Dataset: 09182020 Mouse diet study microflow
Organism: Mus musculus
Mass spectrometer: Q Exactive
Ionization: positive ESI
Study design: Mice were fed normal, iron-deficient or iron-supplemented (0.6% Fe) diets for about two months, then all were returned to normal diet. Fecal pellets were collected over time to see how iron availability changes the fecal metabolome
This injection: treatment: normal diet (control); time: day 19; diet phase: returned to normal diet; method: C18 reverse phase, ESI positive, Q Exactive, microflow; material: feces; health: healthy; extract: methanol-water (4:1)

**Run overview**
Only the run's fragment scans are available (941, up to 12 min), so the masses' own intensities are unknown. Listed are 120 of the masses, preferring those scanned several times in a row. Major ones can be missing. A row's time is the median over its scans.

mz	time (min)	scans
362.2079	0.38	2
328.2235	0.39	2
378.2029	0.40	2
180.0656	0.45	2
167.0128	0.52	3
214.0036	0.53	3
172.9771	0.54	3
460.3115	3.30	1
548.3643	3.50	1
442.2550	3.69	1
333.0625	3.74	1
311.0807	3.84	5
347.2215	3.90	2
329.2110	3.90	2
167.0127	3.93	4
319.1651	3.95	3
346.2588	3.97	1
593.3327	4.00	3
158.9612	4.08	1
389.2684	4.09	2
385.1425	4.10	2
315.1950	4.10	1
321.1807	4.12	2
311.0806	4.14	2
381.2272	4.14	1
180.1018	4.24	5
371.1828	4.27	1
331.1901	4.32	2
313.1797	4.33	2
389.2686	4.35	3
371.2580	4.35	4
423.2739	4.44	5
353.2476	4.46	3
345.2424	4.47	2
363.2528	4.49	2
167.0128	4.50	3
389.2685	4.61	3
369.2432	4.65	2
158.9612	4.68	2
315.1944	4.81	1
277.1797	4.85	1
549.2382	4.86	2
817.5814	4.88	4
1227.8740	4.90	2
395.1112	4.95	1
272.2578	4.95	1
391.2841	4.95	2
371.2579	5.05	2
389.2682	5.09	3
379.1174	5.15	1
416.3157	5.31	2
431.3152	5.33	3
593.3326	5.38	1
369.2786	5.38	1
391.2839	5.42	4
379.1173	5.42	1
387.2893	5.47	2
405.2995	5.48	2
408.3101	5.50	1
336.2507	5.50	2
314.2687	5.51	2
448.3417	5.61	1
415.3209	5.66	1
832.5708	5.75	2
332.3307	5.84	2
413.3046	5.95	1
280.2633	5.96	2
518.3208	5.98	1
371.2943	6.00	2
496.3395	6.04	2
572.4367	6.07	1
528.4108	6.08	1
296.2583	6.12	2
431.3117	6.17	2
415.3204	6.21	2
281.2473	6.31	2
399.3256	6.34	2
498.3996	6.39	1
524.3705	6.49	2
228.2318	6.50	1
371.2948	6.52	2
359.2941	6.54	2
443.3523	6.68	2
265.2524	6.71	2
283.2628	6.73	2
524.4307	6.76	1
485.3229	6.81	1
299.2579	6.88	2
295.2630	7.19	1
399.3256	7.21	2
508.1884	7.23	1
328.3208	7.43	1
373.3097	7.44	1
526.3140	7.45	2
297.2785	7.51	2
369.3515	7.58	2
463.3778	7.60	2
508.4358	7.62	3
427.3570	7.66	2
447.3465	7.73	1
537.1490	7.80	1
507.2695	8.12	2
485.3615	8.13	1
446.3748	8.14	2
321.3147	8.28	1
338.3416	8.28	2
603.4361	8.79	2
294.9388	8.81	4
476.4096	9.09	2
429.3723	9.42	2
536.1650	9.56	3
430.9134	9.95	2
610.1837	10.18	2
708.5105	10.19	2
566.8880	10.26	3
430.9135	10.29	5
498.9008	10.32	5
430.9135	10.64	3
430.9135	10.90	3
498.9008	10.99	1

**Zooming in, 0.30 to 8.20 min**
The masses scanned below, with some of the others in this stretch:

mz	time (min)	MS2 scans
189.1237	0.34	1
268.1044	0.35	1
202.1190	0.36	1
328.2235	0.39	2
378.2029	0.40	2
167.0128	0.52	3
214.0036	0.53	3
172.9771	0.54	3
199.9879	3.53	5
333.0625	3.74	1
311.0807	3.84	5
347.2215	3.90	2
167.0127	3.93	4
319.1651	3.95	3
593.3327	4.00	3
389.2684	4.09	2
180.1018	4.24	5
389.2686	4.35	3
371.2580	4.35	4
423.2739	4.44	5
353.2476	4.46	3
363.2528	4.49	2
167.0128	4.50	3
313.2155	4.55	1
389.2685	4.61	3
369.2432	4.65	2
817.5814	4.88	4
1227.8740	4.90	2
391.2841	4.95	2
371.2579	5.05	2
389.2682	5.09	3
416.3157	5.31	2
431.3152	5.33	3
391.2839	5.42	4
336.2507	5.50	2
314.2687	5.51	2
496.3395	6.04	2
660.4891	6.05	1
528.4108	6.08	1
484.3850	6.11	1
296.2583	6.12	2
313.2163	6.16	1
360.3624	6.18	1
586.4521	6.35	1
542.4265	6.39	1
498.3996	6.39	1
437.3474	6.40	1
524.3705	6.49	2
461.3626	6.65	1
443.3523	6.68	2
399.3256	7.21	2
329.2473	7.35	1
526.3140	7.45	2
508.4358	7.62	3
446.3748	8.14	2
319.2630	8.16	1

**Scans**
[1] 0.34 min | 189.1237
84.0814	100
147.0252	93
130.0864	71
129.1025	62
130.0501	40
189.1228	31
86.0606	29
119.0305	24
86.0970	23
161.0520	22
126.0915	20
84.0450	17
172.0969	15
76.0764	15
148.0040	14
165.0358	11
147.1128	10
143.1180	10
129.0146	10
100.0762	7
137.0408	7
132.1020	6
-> [M+H]+ of C8H16N2O3; best candidate, uncertain: N-alpha-acetyllysine, CC(=O)NC(CCCCN)C(=O)O. Class: Carboxylic acids and derivatives.
Fragment ions: m/z 76.0764 C3H10NO+; m/z 84.0450 C4H6NO+; m/z 84.0814 C5H10N+; m/z 86.0606 C4H8NO+; m/z 86.0970 C5H12N+; m/z 100.0762 C5H10NO+ loss of C3H7NO2; m/z 126.0915 C7H12NO+ loss of CH5NO2; m/z 129.1025 C6H13N2O+ loss of C2H4O2; m/z 130.0501 C5H8NO3+ loss of C3H9N; m/z 130.0864 C6H12NO2+ loss of C2H5NO; m/z 132.1020 C6H14NO2+ loss of C2H3NO; m/z 143.1180 C7H15N2O+ loss of CH2O2; m/z 147.1128 C6H15N2O2+ loss of C2H2O; m/z 172.0969 C8H14NO3+ loss of NH3; m/z 189.1228 C8H17N2O3+ precursor
Possible structures for C8H16N2O3 [M+H]+ (probability): N-alpha-acetyllysine, CC(=O)NC(CCCCN)C(=O)O, p=58%; other, p=42%

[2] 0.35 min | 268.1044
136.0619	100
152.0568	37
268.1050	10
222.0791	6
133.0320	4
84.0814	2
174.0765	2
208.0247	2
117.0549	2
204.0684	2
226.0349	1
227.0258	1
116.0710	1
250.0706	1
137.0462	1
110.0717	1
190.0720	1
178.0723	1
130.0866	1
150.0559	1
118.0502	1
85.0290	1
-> [M+H]+ of C10H13N5O4; best candidate, uncertain: Adenosine, Nc1ncnc2c1ncn2C1OC(CO)C(O)C1O. Class: Purine nucleosides.
Fragment ions: m/z 136.0619 C5H6N5+; m/z 152.0568 C5H6N5O+; m/z 268.1050 C10H14N5O4+ precursor
Possible structures for C10H13N5O4 [M+H]+ (probability): Adenosine, Nc1ncnc2c1ncn2C1OC(CO)C(O)C1O, p=66%; other, p=34%

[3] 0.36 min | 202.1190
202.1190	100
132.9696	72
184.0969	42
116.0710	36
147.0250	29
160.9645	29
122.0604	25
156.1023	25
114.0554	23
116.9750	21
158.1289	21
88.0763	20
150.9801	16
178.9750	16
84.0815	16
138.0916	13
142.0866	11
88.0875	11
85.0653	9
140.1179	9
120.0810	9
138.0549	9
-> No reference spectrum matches. Formula: undetermined. Neutral losses: CO2 to 158.1289. Fragments with one fitting formula: 158.1289 C7H16N3O+, 156.1023 C8H14NO2+, 142.0866 C7H12NO2+, 138.0916 C8H12NO+, 122.0604 C7H8NO+, 120.0810 C8H10N+, 116.0710 C5H10NO2+, 114.0554 C5H8NO2+, 88.0875 C3H10N3+, 88.0763 C4H10NO+, 85.0653 C5H9O+.

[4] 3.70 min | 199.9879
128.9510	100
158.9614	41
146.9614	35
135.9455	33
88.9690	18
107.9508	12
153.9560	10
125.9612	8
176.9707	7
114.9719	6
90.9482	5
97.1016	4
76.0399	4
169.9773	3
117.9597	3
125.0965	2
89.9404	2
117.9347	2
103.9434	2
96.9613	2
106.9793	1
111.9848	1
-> Likely inorganic or metal-containing ion.

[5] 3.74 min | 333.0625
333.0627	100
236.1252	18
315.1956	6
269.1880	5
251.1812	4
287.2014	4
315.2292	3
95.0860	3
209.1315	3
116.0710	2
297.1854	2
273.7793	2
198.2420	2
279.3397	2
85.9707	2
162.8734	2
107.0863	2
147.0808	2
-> The ion is C12H14N4NaO4S+. This ion alone may not settle the call.

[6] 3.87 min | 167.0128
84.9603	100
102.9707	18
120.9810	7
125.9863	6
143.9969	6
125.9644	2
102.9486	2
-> Likely inorganic or metal-containing ion.

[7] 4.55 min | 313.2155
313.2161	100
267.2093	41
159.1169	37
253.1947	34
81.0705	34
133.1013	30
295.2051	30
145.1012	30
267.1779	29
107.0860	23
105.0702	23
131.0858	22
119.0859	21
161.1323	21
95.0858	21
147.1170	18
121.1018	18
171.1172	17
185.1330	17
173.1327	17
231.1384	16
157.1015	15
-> The ion is C21H29O2+.
Fragment ions: m/z 81.0705 C6H9+; m/z 95.0858 C7H11+; m/z 105.0702 C8H9+; m/z 107.0860 C8H11+; m/z 119.0859 C9H11+; m/z 121.1018 C9H13+; m/z 131.0858 C10H11+; m/z 133.1013 C10H13+; m/z 145.1012 C11H13+; m/z 147.1170 C11H15+; m/z 157.1015 C12H13+; m/z 159.1169 C12H15+; m/z 161.1323 C12H17+; m/z 171.1172 C13H15+; m/z 173.1327 C13H17+; m/z 185.1330 C14H17+; m/z 231.1384 C15H19O2+ loss of C6H10; m/z 253.1947 C19H25+ loss of C2H4O2; m/z 295.2051 C21H27O+ loss of H2O; m/z 313.2161 C21H29O2+ precursor

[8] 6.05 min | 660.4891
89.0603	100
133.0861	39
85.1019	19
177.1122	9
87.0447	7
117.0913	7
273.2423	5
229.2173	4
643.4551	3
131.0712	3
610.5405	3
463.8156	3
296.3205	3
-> [M+NH4]+ of C32H66O12; a weak lead is CCCCCCCCCCOCCOCCOCCOCCOCCOCCOCCOCCOCCOCCOCCO or something close to it. Class: Organooxygen compounds.
Fragment ions: m/z 85.1019 C6H13+; m/z 87.0447 C4H7O2+; m/z 89.0603 C4H9O2+; m/z 117.0913 C6H13O2+; m/z 133.0861 C6H13O3+; m/z 177.1122 C8H17O4+; m/z 229.2173 C14H29O2+; m/z 273.2423 C16H33O3+

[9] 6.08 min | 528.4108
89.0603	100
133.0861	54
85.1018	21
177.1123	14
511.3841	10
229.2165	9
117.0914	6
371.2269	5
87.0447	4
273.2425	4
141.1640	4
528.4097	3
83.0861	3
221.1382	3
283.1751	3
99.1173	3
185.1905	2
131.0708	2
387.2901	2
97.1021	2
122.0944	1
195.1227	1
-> [M+NH4]+ of C26H54O9; a weak lead is CCCCCCCCCCOCCOCCOCCOCCOCCOCCOCCOCCO or something close to it. Class: Organooxygen compounds.
Fragment ions: m/z 85.1018 C6H13+; m/z 87.0447 C4H7O2+; m/z 89.0603 C4H9O2+; m/z 117.0914 C6H13O2+; m/z 133.0861 C6H13O3+; m/z 177.1123 C8H17O4+; m/z 229.2165 C14H29O2+; m/z 273.2425 C16H33O3+; m/z 511.3841 C26H55O9+ loss of NH3; m/z 528.4097 C26H58NO9+ precursor

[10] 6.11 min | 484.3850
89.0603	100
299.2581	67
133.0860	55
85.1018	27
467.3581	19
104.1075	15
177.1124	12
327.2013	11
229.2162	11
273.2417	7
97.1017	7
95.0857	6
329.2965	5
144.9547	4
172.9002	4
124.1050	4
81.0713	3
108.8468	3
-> Likely formula C24H50O8 ([M+NH4]+, ion C24H54NO8+). Class: Organooxygen compounds.
Fragment ions: m/z 85.1018 C6H13+; m/z 89.0603 C4H9O2+; m/z 95.0857 C7H11+; m/z 97.1017 C7H13+; m/z 133.0860 C6H13O3+; m/z 177.1124 C8H17O4+; m/z 229.2162 C14H29O2+; m/z 327.2013 C14H31O8+; m/z 467.3581 C24H51O8+ loss of NH3
Possible structures for C24H50O8 [M+NH4]+ (probability): CCCCCCCCCCOCCOCCOCCOCCOCCOCCOCCO, p=49%; CC(C)CCCCCCCOCCOCCOCCOCCOCCOCCOCCO, p=4%; other, p=47%

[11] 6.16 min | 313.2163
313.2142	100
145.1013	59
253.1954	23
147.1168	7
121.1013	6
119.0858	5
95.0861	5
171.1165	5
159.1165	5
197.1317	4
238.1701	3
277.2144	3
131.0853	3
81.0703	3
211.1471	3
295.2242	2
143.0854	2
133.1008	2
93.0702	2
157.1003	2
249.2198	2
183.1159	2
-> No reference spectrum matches. Ranked ion formulas (unconfirmed): C21H29O2+ 0.76. Under C21H29O2+: peaks explained: 253.1954 C19H25+, 171.1165 C13H15+, 159.1165 C12H15+, 147.1168 C11H15+, 145.1013 C11H13+, 131.0853 C10H11+, 121.1013 C9H13+, 119.0858 C9H11+, 95.0861 C7H11+, 81.0703 C6H9+. Neutral losses: C2H4O2 to 253.1954.

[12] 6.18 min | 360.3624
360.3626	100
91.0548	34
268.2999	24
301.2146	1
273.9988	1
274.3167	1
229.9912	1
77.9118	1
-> The ion is C25H46N+. Class: Benzene and substituted derivatives.
Fragment ions: m/z 91.0548 C7H7+; m/z 268.2999 C18H38N+ loss of C7H8; m/z 360.3626 C25H46N+ precursor

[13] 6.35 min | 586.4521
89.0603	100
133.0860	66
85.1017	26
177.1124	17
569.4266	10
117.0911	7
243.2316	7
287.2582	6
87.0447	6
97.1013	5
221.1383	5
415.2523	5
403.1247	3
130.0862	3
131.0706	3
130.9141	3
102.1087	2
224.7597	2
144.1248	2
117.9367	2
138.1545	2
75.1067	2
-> [M+NH4]+ of C29H60O10; probably CCCCCCCCCCCOCCOCCOCCOCCOCCOCCOCCOCCOCCO or a near isomer.
Fragment ions: m/z 85.1017 C6H13+; m/z 87.0447 C4H7O2+; m/z 89.0603 C4H9O2+; m/z 97.1013 C7H13+; m/z 117.0911 C6H13O2+; m/z 133.0860 C6H13O3+; m/z 177.1124 C8H17O4+; m/z 221.1383 C10H21O5+; m/z 243.2316 C15H31O2+; m/z 287.2582 C17H35O3+; m/z 569.4266 C29H61O10+ loss of NH3

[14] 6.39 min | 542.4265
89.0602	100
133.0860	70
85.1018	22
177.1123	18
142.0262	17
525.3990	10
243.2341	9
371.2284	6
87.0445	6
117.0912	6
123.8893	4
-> Ion formula probably C27H60NO9+. This spectrum alone may not be enough to confirm it.
Fragment ions: m/z 85.1018 C6H13+; m/z 87.0445 C4H7O2+; m/z 89.0602 C4H9O2+; m/z 117.0912 C6H13O2+; m/z 133.0860 C6H13O3+; m/z 142.0262 C6H6O4+•; m/z 177.1123 C8H17O4+; m/z 371.2284 C16H35O9+; m/z 525.3990 C27H57O9+ loss of NH3
Possible structures for C27H56O9 [M+NH4]+ (probability): CCCOC(C)COC(C)COC(C)COC(C)COC(C)COC(C)COC(C)COC(C)CO, p=15%; CC(O)COC(C)COC(C)COC(C)COC(C)COC(C)COC(C)COC(C)COC(C)C (in silico), p=11%; other, p=74%

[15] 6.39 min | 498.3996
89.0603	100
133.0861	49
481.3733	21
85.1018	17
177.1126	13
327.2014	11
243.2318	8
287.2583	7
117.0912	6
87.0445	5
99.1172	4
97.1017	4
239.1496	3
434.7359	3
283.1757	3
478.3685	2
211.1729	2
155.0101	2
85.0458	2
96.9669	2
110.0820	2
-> [M+NH4]+ of C25H52O8; a weak lead is CCCCCCCCCCCOCCOCCOCCOCCOCCOCCOCCO or something close to it. Class: Organooxygen compounds.
Fragment ions: m/z 85.1018 C6H13+; m/z 87.0445 C4H7O2+; m/z 89.0603 C4H9O2+; m/z 99.1172 C7H15+; m/z 117.0912 C6H13O2+; m/z 133.0861 C6H13O3+; m/z 177.1126 C8H17O4+; m/z 243.2318 C15H31O2+; m/z 327.2014 C14H31O8+; m/z 481.3733 C25H53O8+ loss of NH3

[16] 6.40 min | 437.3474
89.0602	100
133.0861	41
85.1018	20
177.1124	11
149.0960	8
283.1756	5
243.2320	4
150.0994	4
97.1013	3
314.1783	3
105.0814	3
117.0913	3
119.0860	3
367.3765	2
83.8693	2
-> [M+H]+ of C23H48O7; a weak lead is CCCCCCCCCCCOCCOCCOCCOCCOCCOCCO or something close to it. Class: Organooxygen compounds.
Fragment ions: m/z 85.1018 C6H13+; m/z 89.0602 C4H9O2+; m/z 133.0861 C6H13O3+; m/z 149.0960 C10H13O+; m/z 177.1124 C8H17O4+; m/z 243.2320 C15H31O2+; m/z 283.1756 C12H27O7+

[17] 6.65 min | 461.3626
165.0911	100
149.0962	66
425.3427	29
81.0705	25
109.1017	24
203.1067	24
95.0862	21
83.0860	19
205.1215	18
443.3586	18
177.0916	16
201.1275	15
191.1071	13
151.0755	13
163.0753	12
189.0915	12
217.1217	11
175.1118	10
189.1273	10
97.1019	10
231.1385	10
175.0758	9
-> The ion is C29H49O4+. Class: Prenol lipids.
Fragment ions: m/z 81.0705 C6H9+; m/z 83.0860 C6H11+; m/z 95.0862 C7H11+; m/z 97.1019 C7H13+; m/z 109.1017 C8H13+; m/z 149.0962 C10H13O+; m/z 151.0755 C9H11O2+; m/z 163.0753 C10H11O2+; m/z 165.0911 C10H13O2+; m/z 175.0758 C11H11O2+; m/z 175.1118 C12H15O+; m/z 177.0916 C11H13O2+; m/z 189.0915 C12H13O2+; m/z 189.1273 C13H17O+; m/z 191.1071 C12H15O2+; m/z 201.1275 C14H17O+; m/z 203.1067 C13H15O2+; m/z 217.1217 C14H17O2+; m/z 231.1385 C15H19O2+; m/z 425.3427 C29H45O2+ loss of 2 H2O

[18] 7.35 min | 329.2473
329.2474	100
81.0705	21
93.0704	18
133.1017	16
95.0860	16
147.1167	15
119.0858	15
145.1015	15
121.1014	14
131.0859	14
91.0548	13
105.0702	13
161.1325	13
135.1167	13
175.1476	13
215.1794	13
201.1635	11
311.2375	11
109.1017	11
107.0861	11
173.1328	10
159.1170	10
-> The ion is C22H33O2+.
Fragment ions: m/z 81.0705 C6H9+; m/z 91.0548 C7H7+; m/z 93.0704 C7H9+; m/z 95.0860 C7H11+; m/z 105.0702 C8H9+; m/z 107.0861 C8H11+; m/z 109.1017 C8H13+; m/z 119.0858 C9H11+; m/z 121.1014 C9H13+; m/z 131.0859 C10H11+; m/z 133.1017 C10H13+; m/z 135.1167 C10H15+; m/z 145.1015 C11H13+; m/z 147.1167 C11H15+; m/z 159.1170 C12H15+; m/z 161.1325 C12H17+; m/z 173.1328 C13H17+; m/z 175.1476 C13H19+; m/z 201.1635 C15H21+; m/z 215.1794 C16H23+; m/z 311.2375 C22H31O+ loss of H2O; m/z 329.2474 C22H33O2+ precursor

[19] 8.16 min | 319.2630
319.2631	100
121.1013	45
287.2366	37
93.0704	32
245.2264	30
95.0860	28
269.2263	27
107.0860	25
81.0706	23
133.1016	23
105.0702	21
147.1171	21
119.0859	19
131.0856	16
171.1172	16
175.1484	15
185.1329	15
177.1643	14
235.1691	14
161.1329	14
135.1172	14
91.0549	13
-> Tentative: FA 20:4 methyl ester (C21H34O2, [M+H]+). The chain is known only by its carbons and double bonds.
Fragment ions: m/z 93.0704 C7H9+; m/z 95.0860 C7H11+; m/z 105.0702 C8H9+; m/z 107.0860 C8H11+; m/z 119.0859 C9H11+; m/z 121.1013 C9H13+; m/z 131.0856 C10H11+; m/z 133.1016 C10H13+; m/z 135.1172 C10H15+; m/z 147.1171 C11H15+; m/z 161.1329 C12H17+; m/z 171.1172 C13H15+; m/z 175.1484 C13H19+; m/z 177.1643 C13H21+; m/z 235.1691 C15H23O2+ loss of C6H12; m/z 245.2264 C18H29+ loss of C3H6O2; m/z 269.2263 C20H29+; m/z 287.2366 C20H31O+ loss of CH4O; m/z 319.2631 C21H35O2+ precursor

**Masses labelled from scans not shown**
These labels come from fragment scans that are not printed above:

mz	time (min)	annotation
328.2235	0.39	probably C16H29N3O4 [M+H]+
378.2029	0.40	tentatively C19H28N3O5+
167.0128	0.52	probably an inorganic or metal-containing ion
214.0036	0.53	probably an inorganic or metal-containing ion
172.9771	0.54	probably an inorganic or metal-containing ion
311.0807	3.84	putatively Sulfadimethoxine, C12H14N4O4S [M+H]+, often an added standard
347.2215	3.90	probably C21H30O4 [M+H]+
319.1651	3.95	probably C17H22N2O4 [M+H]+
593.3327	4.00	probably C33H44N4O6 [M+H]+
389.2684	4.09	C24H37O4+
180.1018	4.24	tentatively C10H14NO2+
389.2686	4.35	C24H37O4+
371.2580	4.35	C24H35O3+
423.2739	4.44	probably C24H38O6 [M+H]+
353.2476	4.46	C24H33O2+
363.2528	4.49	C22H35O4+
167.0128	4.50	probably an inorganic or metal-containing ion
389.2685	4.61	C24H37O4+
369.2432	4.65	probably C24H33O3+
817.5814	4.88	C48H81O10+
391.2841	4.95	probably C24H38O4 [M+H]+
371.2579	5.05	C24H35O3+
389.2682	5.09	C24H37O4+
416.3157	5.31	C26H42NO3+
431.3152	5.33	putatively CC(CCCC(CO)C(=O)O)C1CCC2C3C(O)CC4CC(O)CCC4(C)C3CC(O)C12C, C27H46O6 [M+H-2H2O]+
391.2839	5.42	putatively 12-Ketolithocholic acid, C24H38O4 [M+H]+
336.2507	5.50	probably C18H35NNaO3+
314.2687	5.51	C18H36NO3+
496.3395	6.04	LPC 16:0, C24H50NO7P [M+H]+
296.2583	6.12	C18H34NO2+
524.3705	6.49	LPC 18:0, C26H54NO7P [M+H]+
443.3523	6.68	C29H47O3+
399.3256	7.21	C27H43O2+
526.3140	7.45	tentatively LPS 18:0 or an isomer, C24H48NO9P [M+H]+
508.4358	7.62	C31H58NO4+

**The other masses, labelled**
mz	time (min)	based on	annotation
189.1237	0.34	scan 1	tentatively N-alpha-acetyllysine, C8H16N2O3 [M+H]+
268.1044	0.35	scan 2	tentatively Adenosine, C10H13N5O4 [M+H]+
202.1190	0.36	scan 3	unassigned
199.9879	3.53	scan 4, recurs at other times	probably an inorganic or metal-containing ion (perhaps background, or a peak's tail)
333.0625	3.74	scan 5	probably C12H14N4NaO4S+
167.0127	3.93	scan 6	probably an inorganic or metal-containing ion
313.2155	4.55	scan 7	C21H29O2+
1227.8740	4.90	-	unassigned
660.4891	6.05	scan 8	tentatively CCCCCCCCCCOCCOCCOCCOCCOCCOCCOCCOCCOCCOCCOCCO or an isomer, C32H66O12 [M+NH4]+, usually a lab contaminant
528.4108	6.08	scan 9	tentatively CCCCCCCCCCOCCOCCOCCOCCOCCOCCOCCOCCO or an isomer, C26H54O9 [M+NH4]+, usually a lab contaminant
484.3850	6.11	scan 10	probably C24H50O8 [M+NH4]+
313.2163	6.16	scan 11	unassigned
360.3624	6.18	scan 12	C25H46N+
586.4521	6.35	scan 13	likely CCCCCCCCCCCOCCOCCOCCOCCOCCOCCOCCOCCOCCO or an isomer, C29H60O10 [M+NH4]+, usually a lab contaminant
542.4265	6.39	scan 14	tentatively C27H60NO9+
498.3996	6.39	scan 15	tentatively CCCCCCCCCCCOCCOCCOCCOCCOCCOCCOCCO or an isomer, C25H52O8 [M+NH4]+, usually a lab contaminant
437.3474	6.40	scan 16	tentatively CCCCCCCCCCCOCCOCCOCCOCCOCCOCCO or an isomer, C23H48O7 [M+H]+, usually a lab contaminant
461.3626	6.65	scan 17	C29H49O4+
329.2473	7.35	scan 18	C22H33O2+
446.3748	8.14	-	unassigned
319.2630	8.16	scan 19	tentatively FA 20:4 methyl ester or an isomer, C21H34O2 [M+H]+